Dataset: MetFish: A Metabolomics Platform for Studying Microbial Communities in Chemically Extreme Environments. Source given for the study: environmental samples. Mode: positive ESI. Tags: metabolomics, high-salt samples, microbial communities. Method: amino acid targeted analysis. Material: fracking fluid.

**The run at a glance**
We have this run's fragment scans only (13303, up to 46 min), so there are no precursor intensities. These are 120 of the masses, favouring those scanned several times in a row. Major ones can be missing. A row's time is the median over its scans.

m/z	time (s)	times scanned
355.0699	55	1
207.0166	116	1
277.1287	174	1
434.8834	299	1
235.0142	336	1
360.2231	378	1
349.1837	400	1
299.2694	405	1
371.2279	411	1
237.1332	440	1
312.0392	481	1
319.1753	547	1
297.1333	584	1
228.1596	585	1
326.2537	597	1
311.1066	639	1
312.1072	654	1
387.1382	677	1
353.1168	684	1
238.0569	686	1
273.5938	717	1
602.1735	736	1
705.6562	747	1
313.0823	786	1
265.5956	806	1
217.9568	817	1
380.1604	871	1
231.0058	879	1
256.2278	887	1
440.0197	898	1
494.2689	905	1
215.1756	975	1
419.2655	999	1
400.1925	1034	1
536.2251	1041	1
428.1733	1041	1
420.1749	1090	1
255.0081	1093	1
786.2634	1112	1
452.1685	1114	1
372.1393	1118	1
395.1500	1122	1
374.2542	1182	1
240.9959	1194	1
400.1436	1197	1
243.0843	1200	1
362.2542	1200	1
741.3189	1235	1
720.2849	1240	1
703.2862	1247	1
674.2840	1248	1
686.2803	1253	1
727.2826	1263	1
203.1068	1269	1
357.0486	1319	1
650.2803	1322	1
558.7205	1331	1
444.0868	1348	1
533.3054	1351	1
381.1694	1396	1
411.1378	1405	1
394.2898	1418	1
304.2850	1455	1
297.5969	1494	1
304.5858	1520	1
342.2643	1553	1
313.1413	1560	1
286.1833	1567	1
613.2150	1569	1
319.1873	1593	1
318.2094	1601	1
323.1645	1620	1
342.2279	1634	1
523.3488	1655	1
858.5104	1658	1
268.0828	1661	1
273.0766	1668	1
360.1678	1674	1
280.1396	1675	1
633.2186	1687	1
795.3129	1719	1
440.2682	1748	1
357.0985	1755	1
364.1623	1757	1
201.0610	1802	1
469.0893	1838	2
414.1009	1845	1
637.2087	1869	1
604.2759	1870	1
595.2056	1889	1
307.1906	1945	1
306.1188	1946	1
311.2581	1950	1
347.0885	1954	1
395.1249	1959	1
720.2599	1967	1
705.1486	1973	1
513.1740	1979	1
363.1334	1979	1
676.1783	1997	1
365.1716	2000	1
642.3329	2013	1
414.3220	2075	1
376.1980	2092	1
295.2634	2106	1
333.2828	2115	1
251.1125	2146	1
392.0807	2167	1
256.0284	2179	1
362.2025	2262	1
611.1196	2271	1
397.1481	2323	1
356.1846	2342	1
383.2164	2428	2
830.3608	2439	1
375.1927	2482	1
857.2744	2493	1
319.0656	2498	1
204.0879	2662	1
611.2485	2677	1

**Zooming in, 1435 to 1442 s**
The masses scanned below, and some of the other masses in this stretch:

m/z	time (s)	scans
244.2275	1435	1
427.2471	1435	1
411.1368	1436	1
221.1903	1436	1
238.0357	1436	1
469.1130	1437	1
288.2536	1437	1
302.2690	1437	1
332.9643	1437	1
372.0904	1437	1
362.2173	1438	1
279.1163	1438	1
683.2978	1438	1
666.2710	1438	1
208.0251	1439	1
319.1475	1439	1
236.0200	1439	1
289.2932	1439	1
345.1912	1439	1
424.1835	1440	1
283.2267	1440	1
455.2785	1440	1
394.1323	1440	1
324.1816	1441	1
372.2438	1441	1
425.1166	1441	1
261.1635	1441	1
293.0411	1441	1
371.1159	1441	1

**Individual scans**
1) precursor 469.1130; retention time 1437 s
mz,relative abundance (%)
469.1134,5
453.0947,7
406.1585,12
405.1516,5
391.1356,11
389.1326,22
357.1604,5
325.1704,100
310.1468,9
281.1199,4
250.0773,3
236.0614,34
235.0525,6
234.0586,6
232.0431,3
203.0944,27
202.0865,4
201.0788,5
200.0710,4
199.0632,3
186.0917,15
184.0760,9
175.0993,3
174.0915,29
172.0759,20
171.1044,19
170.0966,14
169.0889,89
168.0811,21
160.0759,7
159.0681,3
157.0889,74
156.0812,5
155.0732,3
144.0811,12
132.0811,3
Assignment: Small ions: 156.0812 C11H10N+, 144.0811 C10H10N+. Formula: undetermined. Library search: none.

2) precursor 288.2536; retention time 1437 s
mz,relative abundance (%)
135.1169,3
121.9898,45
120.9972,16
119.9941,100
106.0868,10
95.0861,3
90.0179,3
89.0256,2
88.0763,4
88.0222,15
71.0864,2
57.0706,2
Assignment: Best ion formula, uncertain: C16H34NO3+. Much of the strong signal is not assigned to this ion.

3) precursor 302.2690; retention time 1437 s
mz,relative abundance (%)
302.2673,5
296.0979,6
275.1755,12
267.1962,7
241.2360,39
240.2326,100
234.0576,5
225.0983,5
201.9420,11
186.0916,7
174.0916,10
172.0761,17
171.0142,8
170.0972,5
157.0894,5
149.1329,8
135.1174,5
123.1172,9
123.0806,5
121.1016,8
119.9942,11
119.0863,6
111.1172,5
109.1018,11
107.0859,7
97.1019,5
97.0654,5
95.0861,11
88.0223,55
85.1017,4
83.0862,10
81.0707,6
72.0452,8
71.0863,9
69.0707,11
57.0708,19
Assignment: Best ion formula, uncertain: C17H36NO3+.
Annotated peaks: 57.0708 C4H9+ | 69.0707 C5H9+ | 71.0863 C5H11+ | 72.0452 C3H6NO+ | 81.0707 C6H9+ | 83.0862 C6H11+ | 85.1017 C6H13+ | 95.0861 C7H11+ | 97.0654 C6H9O+ | 97.1019 C7H13+ | 107.0859 C8H11+ | 109.1018 C8H13+ | 111.1172 C8H15+ | 119.0863 C9H11+ | 121.1016 C9H13+ | 123.0806 C8H11O+ | 123.1172 C9H15+ | 135.1174 C10H15+ | 149.1329 C11H17+ | 240.2326 C15H30NO+ | 302.2673 precursor

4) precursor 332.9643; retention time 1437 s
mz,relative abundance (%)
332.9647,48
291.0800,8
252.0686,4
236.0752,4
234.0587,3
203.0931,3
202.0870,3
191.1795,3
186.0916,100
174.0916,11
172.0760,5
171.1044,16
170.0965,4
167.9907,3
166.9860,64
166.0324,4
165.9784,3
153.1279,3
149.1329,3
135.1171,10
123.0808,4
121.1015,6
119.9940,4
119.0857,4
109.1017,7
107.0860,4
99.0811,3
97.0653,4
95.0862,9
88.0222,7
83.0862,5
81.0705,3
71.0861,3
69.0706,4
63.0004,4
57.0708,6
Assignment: Possibly a dimer of the ion at 166.9860. Small ions: 121.1015 C9H13+, 109.1017 C8H13+, 95.0862 C7H11+, 57.0708 C4H9+. Formula: undetermined. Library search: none.

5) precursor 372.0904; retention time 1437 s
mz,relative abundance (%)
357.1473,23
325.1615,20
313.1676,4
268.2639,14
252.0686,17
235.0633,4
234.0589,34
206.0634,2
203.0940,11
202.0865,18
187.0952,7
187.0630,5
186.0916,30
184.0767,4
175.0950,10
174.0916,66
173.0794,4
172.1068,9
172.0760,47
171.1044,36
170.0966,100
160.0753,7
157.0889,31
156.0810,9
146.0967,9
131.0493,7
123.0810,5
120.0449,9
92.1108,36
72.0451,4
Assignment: C19H18NO5S+; most likely C19H17NO5S as [M+H]+. No structure assigned.
Annotated peaks: 120.0449 C7H6NO+ | 123.0810 C8H11O+ | 131.0493 C9H7O+ | 146.0967 C10H12N+ | 156.0810 C11H10N+ | 157.0889 C11H11N+• | 172.0760 C11H10NO+ | 184.0767 C12H10NO+ | 186.0916 C12H12NO+ | 202.0865 C12H12NO2+ | 234.0589 C12H12NO2S+

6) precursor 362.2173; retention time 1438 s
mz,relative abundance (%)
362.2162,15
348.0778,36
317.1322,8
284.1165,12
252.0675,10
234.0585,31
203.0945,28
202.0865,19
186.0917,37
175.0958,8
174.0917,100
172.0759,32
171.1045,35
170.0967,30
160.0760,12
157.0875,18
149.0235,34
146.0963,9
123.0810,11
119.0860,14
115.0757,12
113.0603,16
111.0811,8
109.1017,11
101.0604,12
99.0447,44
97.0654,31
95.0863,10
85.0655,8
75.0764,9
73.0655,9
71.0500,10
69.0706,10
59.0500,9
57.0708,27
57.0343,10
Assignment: Small ions: 123.0810 C8H11O+, 119.0860 C9H11+, 115.0757 C6H11O2+, 113.0603 C6H9O2+, 111.0811 C7H11O+, 109.1017 C8H13+, 101.0604 C5H9O2+, 99.0447 C5H7O2+, 97.0654 C6H9O+, 95.0863 C7H11+, 85.0655 C5H9O+, 73.0655 C4H9O+, 71.0500 C4H7O+, 69.0706 C5H9+, 59.0500 C3H7O+, 57.0708 C4H9+, 57.0343 C3H5O+. Formula candidates: C17H32NO7+ 0.48. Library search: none.

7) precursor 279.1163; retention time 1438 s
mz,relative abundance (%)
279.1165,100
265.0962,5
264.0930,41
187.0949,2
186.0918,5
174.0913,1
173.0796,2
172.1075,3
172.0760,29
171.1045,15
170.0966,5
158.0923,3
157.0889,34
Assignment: Composition C14H19N2O2S+; not identified further. Class: Naphthalenes.
Annotated peaks: 157.0889 C11H11N+• | 172.0760 C11H10NO+ | 186.0918 C12H12NO+ | 264.0930 C13H16N2O2S+• | 279.1165 precursor

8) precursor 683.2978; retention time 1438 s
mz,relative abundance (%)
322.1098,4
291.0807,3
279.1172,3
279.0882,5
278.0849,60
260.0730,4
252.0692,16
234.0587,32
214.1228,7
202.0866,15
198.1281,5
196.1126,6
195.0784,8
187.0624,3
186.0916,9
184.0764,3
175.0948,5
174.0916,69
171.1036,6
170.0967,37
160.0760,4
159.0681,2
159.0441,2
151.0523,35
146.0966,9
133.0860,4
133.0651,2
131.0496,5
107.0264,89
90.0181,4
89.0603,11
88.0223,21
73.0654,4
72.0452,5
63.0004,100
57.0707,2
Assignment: Small ions: 146.0966 C10H12N+, 89.0603 C4H9O2+. Formula: undetermined. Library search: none.

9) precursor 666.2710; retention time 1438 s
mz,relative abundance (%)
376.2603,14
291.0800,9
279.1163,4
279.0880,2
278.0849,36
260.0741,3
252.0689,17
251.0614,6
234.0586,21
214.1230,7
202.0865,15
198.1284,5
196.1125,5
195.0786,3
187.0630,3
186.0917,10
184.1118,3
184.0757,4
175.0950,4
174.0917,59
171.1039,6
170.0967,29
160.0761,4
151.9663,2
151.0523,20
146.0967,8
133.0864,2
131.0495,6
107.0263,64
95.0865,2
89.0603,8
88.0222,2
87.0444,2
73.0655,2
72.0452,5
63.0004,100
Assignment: Small ions: 146.0967 C10H12N+, 89.0603 C4H9O2+. Formula: undetermined. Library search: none.

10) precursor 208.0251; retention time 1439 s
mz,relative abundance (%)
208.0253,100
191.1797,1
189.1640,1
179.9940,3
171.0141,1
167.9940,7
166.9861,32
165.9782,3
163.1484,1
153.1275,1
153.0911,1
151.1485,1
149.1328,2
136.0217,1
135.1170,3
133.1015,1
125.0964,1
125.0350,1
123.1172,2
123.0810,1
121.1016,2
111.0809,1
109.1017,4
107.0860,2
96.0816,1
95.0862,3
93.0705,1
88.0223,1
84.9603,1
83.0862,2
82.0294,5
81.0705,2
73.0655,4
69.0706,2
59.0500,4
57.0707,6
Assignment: Best ion formula, uncertain: C10H10NS2+.
Annotated peaks: 88.0223 C3H6NS+ | 165.9782 C7H4NS2+ | 166.9861 C7H5NS2+• | 167.9940 C7H6NS2+ | 179.9940 C8H6NS2+ | 208.0253 precursor
Ranked candidates for C10H9NS2 [M+H]+: 3-prop-2-enyl-1,3-benzothiazole-2-thione, C=CCn1c(=S)sc2ccccc21, p=0.10 | 6-cyclopropylthieno[2,3-c]pyridine-7-thione, S=c1c2sccc2ccn1C1CC1, p=0.09 | 2-prop-2-enylsulfanyl-1,3-benzothiazole, C=CCSc1nc2ccccc2s1, p=0.05 | something else, p=0.76

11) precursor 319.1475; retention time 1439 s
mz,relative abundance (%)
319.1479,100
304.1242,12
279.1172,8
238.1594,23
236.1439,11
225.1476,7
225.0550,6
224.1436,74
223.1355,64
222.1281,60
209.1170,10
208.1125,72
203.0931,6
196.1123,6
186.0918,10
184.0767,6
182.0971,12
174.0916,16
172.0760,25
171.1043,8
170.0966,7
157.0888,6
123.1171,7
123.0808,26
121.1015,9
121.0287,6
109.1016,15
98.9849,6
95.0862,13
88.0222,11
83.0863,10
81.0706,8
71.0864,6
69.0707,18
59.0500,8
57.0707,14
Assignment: Small ions: 123.1171 C9H15+, 123.0808 C8H11O+, 121.1015 C9H13+, 109.1016 C8H13+, 95.0862 C7H11+, 83.0863 C6H11+, 81.0706 C6H9+, 71.0864 C5H11+, 69.0707 C5H9+, 59.0500 C3H7O+, 57.0707 C4H9+. Formula: undetermined. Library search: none.

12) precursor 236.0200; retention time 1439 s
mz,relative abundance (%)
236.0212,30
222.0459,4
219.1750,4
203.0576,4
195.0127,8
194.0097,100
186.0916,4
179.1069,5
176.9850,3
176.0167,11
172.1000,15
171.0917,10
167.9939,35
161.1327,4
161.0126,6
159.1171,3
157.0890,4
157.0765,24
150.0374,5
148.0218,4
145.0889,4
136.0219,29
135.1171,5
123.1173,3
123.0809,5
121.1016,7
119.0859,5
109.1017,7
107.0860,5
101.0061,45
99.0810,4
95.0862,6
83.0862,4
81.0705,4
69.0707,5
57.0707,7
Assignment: Best ion formula, uncertain: C11H10NOS2+. This ion alone may not settle the call.
Annotated peaks: 101.0061 C4H5OS+ | 136.0219 C7H6NS+ | 148.0218 C8H6NS+ | 150.0374 C8H8NS+ | 167.9939 C7H6NS2+ | 176.0167 C9H6NOS+ | 194.0097 C9H8NS2+ | 236.0212 precursor

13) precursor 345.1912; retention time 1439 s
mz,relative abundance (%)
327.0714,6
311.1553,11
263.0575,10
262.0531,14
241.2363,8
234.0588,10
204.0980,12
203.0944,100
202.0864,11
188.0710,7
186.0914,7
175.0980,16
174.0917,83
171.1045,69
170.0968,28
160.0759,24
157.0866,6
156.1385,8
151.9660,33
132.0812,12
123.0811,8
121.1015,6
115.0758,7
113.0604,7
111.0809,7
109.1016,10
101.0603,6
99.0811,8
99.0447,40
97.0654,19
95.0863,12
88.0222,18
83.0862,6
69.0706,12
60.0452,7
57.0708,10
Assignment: Small ions: 157.0866 C8H13O3+, 132.0812 C9H10N+, 123.0811 C8H11O+, 121.1015 C9H13+, 115.0758 C6H11O2+, 113.0604 C6H9O2+, 111.0809 C7H11O+, 109.1016 C8H13+, 101.0603 C5H9O2+, 99.0811 C6H11O+, 99.0447 C5H7O2+, 97.0654 C6H9O+, 95.0863 C7H11+, 83.0862 C6H11+, 69.0706 C5H9+, 60.0452 C2H6NO+, 57.0708 C4H9+. Formula: undetermined. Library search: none.

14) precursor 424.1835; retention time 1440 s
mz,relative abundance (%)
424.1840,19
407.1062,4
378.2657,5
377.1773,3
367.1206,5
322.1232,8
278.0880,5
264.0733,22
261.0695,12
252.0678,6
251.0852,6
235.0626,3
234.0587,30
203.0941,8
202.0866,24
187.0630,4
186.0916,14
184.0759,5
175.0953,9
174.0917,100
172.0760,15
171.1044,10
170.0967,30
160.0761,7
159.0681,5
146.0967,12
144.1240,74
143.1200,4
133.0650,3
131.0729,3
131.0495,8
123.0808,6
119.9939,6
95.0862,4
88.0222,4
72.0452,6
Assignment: Small ions: 146.0967 C10H12N+, 123.0808 C8H11O+, 72.0452 C3H6NO+. Formula: undetermined. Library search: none.

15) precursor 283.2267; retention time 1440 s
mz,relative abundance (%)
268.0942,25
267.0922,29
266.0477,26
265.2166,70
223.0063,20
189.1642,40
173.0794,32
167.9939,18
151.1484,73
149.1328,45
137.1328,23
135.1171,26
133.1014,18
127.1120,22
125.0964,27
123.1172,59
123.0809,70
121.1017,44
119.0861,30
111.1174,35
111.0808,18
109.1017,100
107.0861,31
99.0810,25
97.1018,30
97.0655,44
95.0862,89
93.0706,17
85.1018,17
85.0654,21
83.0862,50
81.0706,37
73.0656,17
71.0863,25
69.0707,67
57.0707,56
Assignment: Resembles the [M+H-H2O]+ spectrum of FA 16:1 (m/z 237.2213); the precursor differs by +CH2O2. Ion formula C17H31O3+. The link is tentative.
Annotated peaks: 57.0707 C4H9+ | 69.0707 C5H9+ | 71.0863 C5H11+ | 81.0706 C6H9+ | 83.0862 C6H11+ | 85.0654 C5H9O+ | 85.1018 C6H13+ | 93.0706 C7H9+ | 95.0862 C7H11+ | 97.0655 C6H9O+ | 97.1018 C7H13+ | 99.0810 C6H11O+ | 107.0861 C8H11+ | 109.1017 C8H13+ | 111.0808 C7H11O+ | 111.1174 C8H15+ | 119.0861 C9H11+ | 121.1017 C9H13+ | 123.0809 C8H11O+ | 123.1172 C9H15+ | 125.0964 C8H13O+ | 133.1014 C10H13+ | 135.1171 C10H15+ | 137.1328 C10H17+ | 149.1328 C11H17+ | 265.2166 C17H29O2+

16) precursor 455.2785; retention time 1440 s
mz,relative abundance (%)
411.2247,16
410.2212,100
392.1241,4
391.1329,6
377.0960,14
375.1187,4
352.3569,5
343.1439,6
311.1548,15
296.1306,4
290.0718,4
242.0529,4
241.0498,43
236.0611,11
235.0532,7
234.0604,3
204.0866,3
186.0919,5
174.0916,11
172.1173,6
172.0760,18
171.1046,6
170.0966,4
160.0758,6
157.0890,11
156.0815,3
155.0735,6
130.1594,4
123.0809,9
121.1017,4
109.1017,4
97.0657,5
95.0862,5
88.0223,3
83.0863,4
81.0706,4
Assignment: Precursor loses C2H7N to 410.2212. Small ions: 123.0809 C8H11O+. Formula: undetermined. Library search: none.

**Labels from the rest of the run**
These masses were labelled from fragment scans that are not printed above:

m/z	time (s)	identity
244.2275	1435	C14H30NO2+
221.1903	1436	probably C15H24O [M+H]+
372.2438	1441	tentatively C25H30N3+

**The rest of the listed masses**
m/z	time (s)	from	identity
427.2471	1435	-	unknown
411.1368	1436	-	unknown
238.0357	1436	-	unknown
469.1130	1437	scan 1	unknown
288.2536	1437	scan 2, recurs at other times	tentatively C16H34NO3+ (the spectrum may be mixed) (perhaps background, or a peak's tail)
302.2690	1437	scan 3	tentatively C17H36NO3+
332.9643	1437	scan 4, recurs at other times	unknown (perhaps background, or a peak's tail)
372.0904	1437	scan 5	probably C19H17NO5S [M+H]+
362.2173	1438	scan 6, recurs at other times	unknown (perhaps background, or a peak's tail)
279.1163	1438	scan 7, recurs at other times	C14H19N2O2S+ (perhaps background, or a peak's tail)
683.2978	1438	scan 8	unknown
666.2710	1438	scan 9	unknown
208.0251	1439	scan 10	tentatively C10H10NS2+
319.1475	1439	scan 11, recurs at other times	unknown (perhaps background, or a peak's tail)
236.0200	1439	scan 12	tentatively C11H10NOS2+
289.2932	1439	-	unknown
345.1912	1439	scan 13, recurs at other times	unknown (perhaps background, or a peak's tail)
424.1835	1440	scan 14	unknown
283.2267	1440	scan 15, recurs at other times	C17H31O3+ (perhaps background, or a peak's tail)
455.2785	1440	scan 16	unknown
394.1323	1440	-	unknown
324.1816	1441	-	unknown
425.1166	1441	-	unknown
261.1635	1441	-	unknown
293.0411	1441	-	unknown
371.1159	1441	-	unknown